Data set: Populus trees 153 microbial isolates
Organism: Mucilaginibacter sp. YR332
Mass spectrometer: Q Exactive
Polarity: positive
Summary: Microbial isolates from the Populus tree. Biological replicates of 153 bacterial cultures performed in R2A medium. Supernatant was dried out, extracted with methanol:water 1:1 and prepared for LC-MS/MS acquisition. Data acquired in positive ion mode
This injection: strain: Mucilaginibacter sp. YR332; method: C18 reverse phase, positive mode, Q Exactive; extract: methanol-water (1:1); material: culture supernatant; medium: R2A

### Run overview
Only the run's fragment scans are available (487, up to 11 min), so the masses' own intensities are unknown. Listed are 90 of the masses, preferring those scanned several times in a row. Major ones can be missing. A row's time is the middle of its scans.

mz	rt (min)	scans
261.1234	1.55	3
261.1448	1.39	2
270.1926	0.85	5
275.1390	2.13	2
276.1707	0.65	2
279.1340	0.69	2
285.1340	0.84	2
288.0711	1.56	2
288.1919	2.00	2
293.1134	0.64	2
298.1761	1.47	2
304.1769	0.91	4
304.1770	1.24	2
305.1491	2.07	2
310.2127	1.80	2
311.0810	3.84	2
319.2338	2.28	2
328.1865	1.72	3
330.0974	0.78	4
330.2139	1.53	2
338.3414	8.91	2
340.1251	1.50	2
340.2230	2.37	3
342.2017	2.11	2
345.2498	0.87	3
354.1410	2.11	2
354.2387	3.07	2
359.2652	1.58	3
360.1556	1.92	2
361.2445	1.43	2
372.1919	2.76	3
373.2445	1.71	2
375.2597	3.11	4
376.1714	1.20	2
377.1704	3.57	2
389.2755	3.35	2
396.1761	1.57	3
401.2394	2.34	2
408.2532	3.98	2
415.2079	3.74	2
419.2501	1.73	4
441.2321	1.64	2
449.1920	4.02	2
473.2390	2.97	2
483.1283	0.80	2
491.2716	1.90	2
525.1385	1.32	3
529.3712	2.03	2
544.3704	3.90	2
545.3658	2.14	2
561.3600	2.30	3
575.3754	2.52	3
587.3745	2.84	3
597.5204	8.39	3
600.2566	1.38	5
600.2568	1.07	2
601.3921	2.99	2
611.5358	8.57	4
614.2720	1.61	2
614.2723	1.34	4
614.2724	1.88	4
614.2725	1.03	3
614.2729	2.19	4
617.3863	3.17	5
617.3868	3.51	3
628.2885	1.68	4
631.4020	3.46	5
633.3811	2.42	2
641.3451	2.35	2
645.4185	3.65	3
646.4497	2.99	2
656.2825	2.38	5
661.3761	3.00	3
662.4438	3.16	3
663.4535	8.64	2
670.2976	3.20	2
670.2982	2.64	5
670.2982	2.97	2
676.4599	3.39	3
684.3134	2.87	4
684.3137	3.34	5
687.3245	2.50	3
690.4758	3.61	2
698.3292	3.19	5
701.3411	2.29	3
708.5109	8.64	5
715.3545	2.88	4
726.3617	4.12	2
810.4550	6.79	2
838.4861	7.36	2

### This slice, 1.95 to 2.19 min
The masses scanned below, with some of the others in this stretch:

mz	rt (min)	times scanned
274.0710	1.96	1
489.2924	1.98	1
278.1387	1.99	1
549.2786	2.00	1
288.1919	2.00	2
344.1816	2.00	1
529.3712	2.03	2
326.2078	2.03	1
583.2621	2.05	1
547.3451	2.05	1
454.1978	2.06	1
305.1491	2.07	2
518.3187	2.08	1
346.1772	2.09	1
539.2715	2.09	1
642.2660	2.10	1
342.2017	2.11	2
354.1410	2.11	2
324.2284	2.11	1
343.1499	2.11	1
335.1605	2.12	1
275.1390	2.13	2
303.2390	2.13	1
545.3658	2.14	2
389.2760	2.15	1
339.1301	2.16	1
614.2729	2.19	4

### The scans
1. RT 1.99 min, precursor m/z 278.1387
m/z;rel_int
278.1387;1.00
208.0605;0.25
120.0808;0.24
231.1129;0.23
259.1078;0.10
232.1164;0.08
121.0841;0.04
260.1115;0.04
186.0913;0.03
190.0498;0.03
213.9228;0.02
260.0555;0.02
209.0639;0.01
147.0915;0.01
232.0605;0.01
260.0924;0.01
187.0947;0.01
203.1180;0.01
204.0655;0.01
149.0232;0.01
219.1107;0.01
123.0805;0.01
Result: The ion is C15H20NO4+. Another ion of the same compound would help confirm this. (p = 0.90).
Peak assignments: 120.0808 = C8H10N+; 186.0913 = C12H12NO+ (C3H8O3 lost); 190.0498 = C10H8NO3+ (C5H12O lost); 208.0605 = C10H10NO4+ (C5H10 lost); 278.1387 = C15H20NO4+ precursor

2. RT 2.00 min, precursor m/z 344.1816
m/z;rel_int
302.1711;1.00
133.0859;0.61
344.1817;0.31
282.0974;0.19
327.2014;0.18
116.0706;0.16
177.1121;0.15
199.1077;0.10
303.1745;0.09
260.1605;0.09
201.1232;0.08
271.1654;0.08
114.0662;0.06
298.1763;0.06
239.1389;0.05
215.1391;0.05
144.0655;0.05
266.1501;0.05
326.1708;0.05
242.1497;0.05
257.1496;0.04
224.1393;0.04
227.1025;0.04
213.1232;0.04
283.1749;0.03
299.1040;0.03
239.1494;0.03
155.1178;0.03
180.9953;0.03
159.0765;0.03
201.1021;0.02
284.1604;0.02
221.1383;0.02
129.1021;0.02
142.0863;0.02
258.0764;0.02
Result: Likely formula C15H25N3O6 ([M+H]+, ion C15H26N3O6+). (p = 0.72).
Peak assignments: 114.0662 = C4H8N3O+; 116.0706 = C5H10NO2+; 133.0859 = C6H13O3+; 144.0655 = C6H10NO3+; 177.1121 = C8H17O4+; 199.1077 = C9H15N2O3+; 201.1232 = C9H17N2O3+; 215.1391 = C10H19N2O3+; 239.1389 = C12H19N2O3+; 242.1497 = C11H20N3O3+; 257.1496 = C12H21N2O4+ (C3H5NO2 lost); 260.1605 = C11H22N3O4+ (C4H4O2 lost); 266.1501 = C13H20N3O3+ (C2H6O3 lost); 271.1654 = C13H23N2O4+ (C2H3NO2 lost); 298.1763 = C14H24N3O4+ (CH2O2 lost); 302.1711 = C13H24N3O5+ (C2H2O lost); 326.1708 = C15H24N3O5+ (H2O lost); 344.1817 = C15H26N3O6+ precursor

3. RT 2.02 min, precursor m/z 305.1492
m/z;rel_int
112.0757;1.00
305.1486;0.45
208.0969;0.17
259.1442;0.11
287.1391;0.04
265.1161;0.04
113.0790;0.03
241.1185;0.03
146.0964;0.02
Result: Likely formula C16H20N2O4 ([M+H]+, ion C16H21N2O4+). (p = 0.97). Likely class: Carboxylic acids and derivatives.
Possible structures for C16H20N2O4 [M+H]+ (probability): 23% CC(=O)N1CCCC1C(=O)NC(Cc1ccccc1)C(=O)O; 4% CC(=O)NC(Cc1ccccc1)C(=O)N1CCCC1C(=O)O; 73% other
Peak assignments: 112.0757 = C6H10NO+; 208.0969 = C11H14NO3+ (C5H7NO lost); 259.1442 = C15H19N2O2+ (CH2O2 lost); 287.1391 = C16H19N2O3+ (H2O lost); 305.1486 = C16H21N2O4+ precursor

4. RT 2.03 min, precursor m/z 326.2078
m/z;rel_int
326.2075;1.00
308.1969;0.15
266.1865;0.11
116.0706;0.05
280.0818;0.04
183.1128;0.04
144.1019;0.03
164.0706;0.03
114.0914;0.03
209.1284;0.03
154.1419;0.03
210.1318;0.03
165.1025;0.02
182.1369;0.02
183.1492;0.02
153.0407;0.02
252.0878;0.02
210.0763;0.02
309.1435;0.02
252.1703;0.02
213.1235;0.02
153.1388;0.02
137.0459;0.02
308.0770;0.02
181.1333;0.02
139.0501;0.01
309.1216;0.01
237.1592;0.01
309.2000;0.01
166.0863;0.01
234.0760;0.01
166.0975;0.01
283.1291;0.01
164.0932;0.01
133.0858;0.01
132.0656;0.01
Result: Likely formula C16H27N3O4 ([M+H]+, ion C16H28N3O4+). (p = 0.77).
Possible structures for C16H27N3O4 [M+H]+ (probability): 10% CC(C)CC1C(=O)N2CCCC2C2(O)OC(N)(C(C)C)C(=O)N12; 90% other
Peak assignments: 114.0914 = C6H12NO+; 116.0706 = C5H10NO2+; 132.0656 = C5H10NO3+; 139.0501 = C6H7N2O2+; 144.1019 = C7H14NO2+; 153.1388 = C9H17N2+; 164.0706 = C9H10NO2+; 165.1025 = C9H13N2O+; 166.0863 = C9H12NO2+; 166.0975 = C8H12N3O+; 181.1333 = C10H17N2O+; 183.1128 = C9H15N2O2+; 183.1492 = C10H19N2O+; 209.1284 = C11H17N2O2+; 210.0763 = C10H12NO4+; 213.1235 = C10H17N2O3+; 237.1592 = C13H21N2O2+ (C3H7NO2 lost); 252.1703 = C13H22N3O2+ (C3H6O2 lost); 266.1865 = C14H24N3O2+ (C2H4O2 lost); 308.1969 = C16H26N3O3+ (H2O lost); 326.2075 = C16H28N3O4+ precursor

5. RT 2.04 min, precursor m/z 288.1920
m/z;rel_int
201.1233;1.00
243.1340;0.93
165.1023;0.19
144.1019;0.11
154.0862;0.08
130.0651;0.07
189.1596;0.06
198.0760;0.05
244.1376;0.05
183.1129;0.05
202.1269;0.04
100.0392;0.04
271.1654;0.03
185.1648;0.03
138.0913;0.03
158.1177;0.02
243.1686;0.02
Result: Likely formula C13H25N3O4 ([M+H]+, ion C13H26N3O4+). A better scan would help confirm this. (p = 0.88).
Possible structures for C13H25N3O4 [M+H]+ (probability): 13% Val-Gly-Ile, CCC(C)C(NC(=O)CNC(=O)C(N)C(C)C)C(=O)O; 4% Val-Gly-Leu, CC(C)CC(NC(=O)CNC(=O)C(N)C(C)C)C(=O)O; 83% other
Peak assignments: 130.0651 = C9H8N+; 144.1019 = C7H14NO2+; 154.0862 = C8H12NO2+; 183.1129 = C9H15N2O2+; 189.1596 = C9H21N2O2+ (C4H5NO2 lost); 201.1233 = C9H17N2O3+ (C4H9NO lost); 243.1340 = C11H19N2O4+ (C2H7N lost)

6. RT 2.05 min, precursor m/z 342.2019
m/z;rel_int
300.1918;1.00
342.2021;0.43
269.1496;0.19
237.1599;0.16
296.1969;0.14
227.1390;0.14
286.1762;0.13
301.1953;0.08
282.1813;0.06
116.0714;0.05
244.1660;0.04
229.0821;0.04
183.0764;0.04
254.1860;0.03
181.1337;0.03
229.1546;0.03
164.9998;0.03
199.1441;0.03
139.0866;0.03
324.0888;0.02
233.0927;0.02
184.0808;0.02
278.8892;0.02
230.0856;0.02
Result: Likely formula C16H27N3O5 ([M+H]+, ion C16H28N3O5+). (p = 0.85).
Peak assignments: 116.0714 = C5H10NO2+; 183.0764 = C8H11N2O3+; 227.1390 = C11H19N2O3+; 229.0821 = C9H13N2O5+; 237.1599 = C13H21N2O2+; 244.1660 = C11H22N3O3+ (C5H6O2 lost); 269.1496 = C13H21N2O4+ (C3H7NO lost); 282.1813 = C14H24N3O3+ (C2H4O2 lost); 286.1762 = C13H24N3O4+ (C3H4O lost); 296.1969 = C15H26N3O3+ (CH2O2 lost); 300.1918 = C14H26N3O4+ (C2H2O lost); 342.2021 = C16H28N3O5+ precursor

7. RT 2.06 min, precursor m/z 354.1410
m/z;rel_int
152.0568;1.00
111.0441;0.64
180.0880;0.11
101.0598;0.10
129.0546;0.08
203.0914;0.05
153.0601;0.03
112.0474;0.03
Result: Likely formula C14H19N5O6 ([M+H]+, ion C14H20N5O6+). (p = 0.97).
Peak assignments: 101.0598 = C5H9O2+; 111.0441 = C6H7O2+; 129.0546 = C6H9O3+; 152.0568 = C5H6N5O+; 180.0880 = C7H10N5O+; 203.0914 = C9H15O5+

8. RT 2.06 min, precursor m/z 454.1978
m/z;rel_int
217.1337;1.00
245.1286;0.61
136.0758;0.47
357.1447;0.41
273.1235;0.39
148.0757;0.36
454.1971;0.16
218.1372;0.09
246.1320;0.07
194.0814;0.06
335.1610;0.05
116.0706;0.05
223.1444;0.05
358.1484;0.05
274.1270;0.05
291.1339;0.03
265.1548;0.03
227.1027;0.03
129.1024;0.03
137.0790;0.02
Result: Likely formula C24H27N3O6 ([M+H]+, ion C24H28N3O6+). (p = 0.97).
Peak assignments: 116.0706 = C5H10NO2+; 136.0758 = C8H10NO+; 148.0757 = C9H10NO+; 194.0814 = C10H12NO3+; 217.1337 = C13H17N2O+; 223.1444 = C12H19N2O2+; 245.1286 = C14H17N2O2+; 273.1235 = C15H17N2O3+; 335.1610 = C17H23N2O5+; 357.1447 = C19H21N2O5+ (C5H7NO lost); 454.1971 = C24H28N3O6+ precursor

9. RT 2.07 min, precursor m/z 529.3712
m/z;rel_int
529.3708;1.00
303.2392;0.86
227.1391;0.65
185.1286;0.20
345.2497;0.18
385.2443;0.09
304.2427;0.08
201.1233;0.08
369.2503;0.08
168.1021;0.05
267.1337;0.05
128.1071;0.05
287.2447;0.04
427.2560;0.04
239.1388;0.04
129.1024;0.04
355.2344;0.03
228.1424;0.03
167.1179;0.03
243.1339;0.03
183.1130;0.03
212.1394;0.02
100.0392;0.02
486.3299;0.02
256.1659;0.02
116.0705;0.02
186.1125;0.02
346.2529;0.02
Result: Likely formula C25H48N6O6 ([M+H]+, ion C25H49N6O6+). (p = 0.97).
Possible structures for C25H48N6O6 [M+H]+ (probability): 5% CC(=O)NCCCCCNC(=O)CCC(=O)NCCCCCNC(=O)CCC(=O)N(O)CCCCCN (in silico); 4% CC(=O)NCCCCCNC(=O)CCC(=O)N(O)CCCCCNC(=O)CCC(=O)NCCCCCN (in silico); 3% CC(=O)NCCCCCNC(=O)CCC(=O)NCCCCCNC(=O)CCC(=O)NCCCCCNO; 88% other
Peak assignments: 128.1071 = C7H14NO+; 129.1024 = C6H13N2O+; 168.1021 = C9H14NO2+; 185.1286 = C9H17N2O2+; 201.1233 = C9H17N2O3+; 227.1391 = C11H19N2O3+; 239.1388 = C12H19N2O3+; 267.1337 = C13H19N2O4+; 287.2447 = C14H31N4O2+; 303.2392 = C14H31N4O3+; 345.2497 = C16H33N4O4+; 369.2503 = C18H33N4O4+; 385.2443 = C18H33N4O5+; 427.2560 = C20H35N4O6+; 529.3708 = C25H49N6O6+ precursor

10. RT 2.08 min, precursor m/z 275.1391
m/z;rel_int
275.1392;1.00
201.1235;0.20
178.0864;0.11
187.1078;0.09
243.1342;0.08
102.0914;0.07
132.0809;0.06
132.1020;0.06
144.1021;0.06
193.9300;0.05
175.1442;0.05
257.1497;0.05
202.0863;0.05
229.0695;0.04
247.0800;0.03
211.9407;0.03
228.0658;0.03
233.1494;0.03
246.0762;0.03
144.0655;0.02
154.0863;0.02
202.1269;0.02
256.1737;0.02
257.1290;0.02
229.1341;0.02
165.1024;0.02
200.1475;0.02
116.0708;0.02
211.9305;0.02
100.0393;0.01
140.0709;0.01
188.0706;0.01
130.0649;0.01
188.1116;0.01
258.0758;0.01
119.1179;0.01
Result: Likely formula C15H18N2O3 ([M+H]+, ion C15H19N2O3+).

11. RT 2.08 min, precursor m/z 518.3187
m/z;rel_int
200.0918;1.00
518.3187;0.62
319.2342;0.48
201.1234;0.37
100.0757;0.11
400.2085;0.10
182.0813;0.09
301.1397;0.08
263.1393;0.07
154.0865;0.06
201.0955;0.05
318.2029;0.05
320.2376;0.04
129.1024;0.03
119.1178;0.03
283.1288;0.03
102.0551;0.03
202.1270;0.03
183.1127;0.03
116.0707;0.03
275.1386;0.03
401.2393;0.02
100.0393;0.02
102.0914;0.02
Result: Likely formula C23H43N5O8 ([M+H]+, ion C23H44N5O8+). (p = 0.98).
Possible structures for C23H43N5O8 [M+H]+ (probability): 9% NCCCCCN(O)C(=O)CCC(=O)NCCCCCN(O)C(=O)CCC(=O)NCCCCC(=O)O (in silico); 8% CC(C)C(NC(=O)CCC(=O)N(O)CCCCCNC(=O)CCC(=O)N(O)CCCCCN)C(=O)O (in silico); 83% other
Peak assignments: 100.0757 = C5H10NO+; 154.0865 = C8H12NO2+; 182.0813 = C9H12NO3+; 200.0918 = C9H14NO4+; 201.1234 = C9H17N2O3+; 263.1393 = C14H19N2O3+; 301.1397 = C13H21N2O6+; 318.2029 = C14H28N3O5+; 319.2342 = C14H31N4O4+; 400.2085 = C18H30N3O7+; 518.3187 = C23H44N5O8+ precursor

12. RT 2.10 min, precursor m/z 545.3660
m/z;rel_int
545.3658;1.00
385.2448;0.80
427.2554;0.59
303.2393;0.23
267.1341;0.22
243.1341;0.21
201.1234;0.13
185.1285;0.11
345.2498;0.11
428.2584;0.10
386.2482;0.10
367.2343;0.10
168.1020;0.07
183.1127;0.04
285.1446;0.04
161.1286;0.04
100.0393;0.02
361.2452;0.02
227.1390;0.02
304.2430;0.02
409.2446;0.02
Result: [M+H]+ of C25H48N6O7; a weak lead is CC(=O)N(O)CCCCCNC(=O)CCC(=O)NCCCCCNC(=O)CCC(=O)N(O)CCCCCN or something close to it. (p = 0.52).
Possible structures for C25H48N6O7 [M+H]+ (probability): 28% CC(=O)N(O)CCCCCNC(=O)CCC(=O)NCCCCCNC(=O)CCC(=O)N(O)CCCCCN; 12% CC(=O)N(O)CCCCCNC(=O)CCC(=O)N(O)CCCCCNC(=O)CCC(=O)NCCCCCN; 60% other
Peak assignments: 161.1286 = C7H17N2O2+; 168.1020 = C9H14NO2+; 183.1127 = C9H15N2O2+; 185.1285 = C9H17N2O2+; 201.1234 = C9H17N2O3+; 243.1341 = C11H19N2O4+; 267.1341 = C13H19N2O4+; 285.1446 = C13H21N2O5+; 303.2393 = C14H31N4O3+; 345.2498 = C16H33N4O4+; 367.2343 = C18H31N4O4+; 385.2448 = C18H33N4O5+; 427.2554 = C20H35N4O6+; 545.3658 = C25H49N6O7+ precursor

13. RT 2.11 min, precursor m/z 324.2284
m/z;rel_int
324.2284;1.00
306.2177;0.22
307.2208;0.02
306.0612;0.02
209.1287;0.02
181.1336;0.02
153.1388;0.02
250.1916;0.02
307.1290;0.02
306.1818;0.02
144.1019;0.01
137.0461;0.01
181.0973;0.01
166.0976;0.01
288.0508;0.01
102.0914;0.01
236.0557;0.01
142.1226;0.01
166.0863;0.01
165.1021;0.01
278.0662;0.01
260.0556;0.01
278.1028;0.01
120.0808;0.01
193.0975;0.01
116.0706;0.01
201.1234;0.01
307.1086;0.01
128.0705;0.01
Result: Best formula C17H29N3O3 as [M+H]+; not identified further.
Peak assignments: 144.1019 = C7H14NO2+; 153.1388 = C9H17N2+; 181.0973 = C9H13N2O2+; 181.1336 = C10H17N2O+; 209.1287 = C11H17N2O2+; 250.1916 = C14H24N3O+ (C3H6O2 lost); 306.2177 = C17H28N3O2+ (H2O lost); 324.2284 = C17H30N3O3+ precursor

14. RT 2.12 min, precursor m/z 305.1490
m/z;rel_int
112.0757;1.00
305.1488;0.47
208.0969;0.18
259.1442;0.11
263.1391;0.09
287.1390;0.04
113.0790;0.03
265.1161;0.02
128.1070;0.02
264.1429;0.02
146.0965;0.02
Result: Likely formula C16H20N2O4 ([M+H]+, ion C16H21N2O4+). (p = 0.96).
Possible structures for C16H20N2O4 [M+H]+ (probability): 23% CC(=O)N1CCCC1C(=O)NC(Cc1ccccc1)C(=O)O; 4% CC(=O)NC(Cc1ccccc1)C(=O)N1CCCC1C(=O)O; 73% other
Peak assignments: 112.0757 = C6H10NO+; 208.0969 = C11H14NO3+ (C5H7NO lost); 259.1442 = C15H19N2O2+ (CH2O2 lost); 263.1391 = C14H19N2O3+ (C2H2O lost); 287.1390 = C16H19N2O3+ (H2O lost); 305.1488 = C16H21N2O4+ precursor

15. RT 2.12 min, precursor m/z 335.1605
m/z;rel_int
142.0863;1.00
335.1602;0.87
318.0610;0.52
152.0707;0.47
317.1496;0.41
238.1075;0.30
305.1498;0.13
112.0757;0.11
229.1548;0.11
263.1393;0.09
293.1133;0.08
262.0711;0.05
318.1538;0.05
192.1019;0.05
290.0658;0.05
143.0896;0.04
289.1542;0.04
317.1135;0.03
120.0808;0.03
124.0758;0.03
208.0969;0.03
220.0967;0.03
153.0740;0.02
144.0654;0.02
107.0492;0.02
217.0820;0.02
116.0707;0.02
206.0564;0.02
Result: Likely formula C17H22N2O5 ([M+H]+, ion C17H23N2O5+). (p = 0.97).
Peak assignments: 112.0757 = C6H10NO+; 142.0863 = C7H12NO2+; 152.0707 = C8H10NO2+; 192.1019 = C11H14NO2+; 238.1075 = C12H16NO4+ (C5H7NO lost); 262.0711 = C13H12NO5+ (C4H11N lost); 263.1393 = C14H19N2O3+ (C3H4O2 lost); 293.1133 = C14H17N2O5+ (C3H6 lost); 305.1498 = C16H21N2O4+ (CH2O lost); 317.1496 = C17H21N2O4+ (H2O lost); 335.1602 = C17H23N2O5+ precursor

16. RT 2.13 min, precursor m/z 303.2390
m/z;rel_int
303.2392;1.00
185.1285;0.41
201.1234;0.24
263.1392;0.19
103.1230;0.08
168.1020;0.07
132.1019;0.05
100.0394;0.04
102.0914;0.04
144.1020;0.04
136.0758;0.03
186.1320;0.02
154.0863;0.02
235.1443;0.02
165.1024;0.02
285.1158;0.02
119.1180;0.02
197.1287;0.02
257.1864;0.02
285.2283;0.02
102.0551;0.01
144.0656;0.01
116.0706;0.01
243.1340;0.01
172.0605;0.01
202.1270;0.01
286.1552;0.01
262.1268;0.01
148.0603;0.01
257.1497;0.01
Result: Likely formula C14H30N4O3 ([M+H]+, ion C14H31N4O3+). (p = 0.91).
Possible structures for C14H30N4O3 [M+H]+ (probability): 21% NCCCCCNC(=O)CCC(=O)N(O)CCCCCN (in silico); 79% other
Peak assignments: 100.0394 = C4H6NO2+; 102.0914 = C5H12NO+; 103.1230 = C5H15N2+; 119.1180 = C5H15N2O+; 132.1019 = C6H14NO2+; 136.0758 = C8H10NO+; 144.1020 = C7H14NO2+; 154.0863 = C8H12NO2+; 165.1024 = C9H13N2O+; 185.1285 = C9H17N2O2+; 201.1234 = C9H17N2O3+; 303.2392 = C14H31N4O3+ precursor

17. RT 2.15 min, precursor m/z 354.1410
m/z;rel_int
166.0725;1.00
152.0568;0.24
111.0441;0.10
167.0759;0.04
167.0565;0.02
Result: Likely formula C14H19N5O6 ([M+H]+, ion C14H20N5O6+). (p = 0.84).
Peak assignments: 111.0441 = C6H7O2+; 152.0568 = C5H6N5O+; 166.0725 = C6H8N5O+

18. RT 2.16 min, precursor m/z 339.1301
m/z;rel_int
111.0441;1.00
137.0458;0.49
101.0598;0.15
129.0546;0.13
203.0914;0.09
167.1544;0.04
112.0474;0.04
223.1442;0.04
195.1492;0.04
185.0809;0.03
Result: Likely formula C14H18N4O6 ([M+H]+, ion C14H19N4O6+). (p = 0.97).
Peak assignments: 101.0598 = C5H9O2+; 111.0441 = C6H7O2+; 129.0546 = C6H9O3+; 137.0458 = C5H5N4O+; 203.0914 = C9H15O5+

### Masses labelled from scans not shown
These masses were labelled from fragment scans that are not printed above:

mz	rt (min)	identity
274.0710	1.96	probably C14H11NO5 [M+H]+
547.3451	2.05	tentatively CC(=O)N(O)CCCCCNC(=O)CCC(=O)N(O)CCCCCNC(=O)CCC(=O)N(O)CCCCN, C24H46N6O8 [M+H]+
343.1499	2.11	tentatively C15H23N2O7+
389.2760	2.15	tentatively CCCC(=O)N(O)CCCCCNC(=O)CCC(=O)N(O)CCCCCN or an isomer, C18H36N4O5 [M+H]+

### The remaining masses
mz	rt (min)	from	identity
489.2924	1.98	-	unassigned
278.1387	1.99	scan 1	probably C15H20NO4+
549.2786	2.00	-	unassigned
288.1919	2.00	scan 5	probably C13H25N3O4 [M+H]+
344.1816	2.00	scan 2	probably C15H25N3O6 [M+H]+
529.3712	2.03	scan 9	probably C25H48N6O6 [M+H]+
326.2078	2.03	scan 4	probably C16H27N3O4 [M+H]+
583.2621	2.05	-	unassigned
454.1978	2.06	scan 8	probably C24H27N3O6 [M+H]+
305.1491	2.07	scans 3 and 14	probably C16H20N2O4 [M+H]+
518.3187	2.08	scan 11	probably C23H43N5O8 [M+H]+
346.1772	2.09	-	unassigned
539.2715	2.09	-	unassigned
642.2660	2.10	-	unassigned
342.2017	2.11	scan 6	probably C16H27N3O5 [M+H]+
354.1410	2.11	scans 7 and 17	probably C14H19N5O6 [M+H]+
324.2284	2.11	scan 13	probably C17H29N3O3 [M+H]+
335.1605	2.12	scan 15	probably C17H22N2O5 [M+H]+
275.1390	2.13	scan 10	probably C15H18N2O3 [M+H]+
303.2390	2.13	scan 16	probably C14H30N4O3 [M+H]+
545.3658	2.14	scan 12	tentatively CC(=O)N(O)CCCCCNC(=O)CCC(=O)NCCCCCNC(=O)CCC(=O)N(O)CCCCCN or an isomer, C25H48N6O7 [M+H]+
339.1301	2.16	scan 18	probably C14H18N4O6 [M+H]+
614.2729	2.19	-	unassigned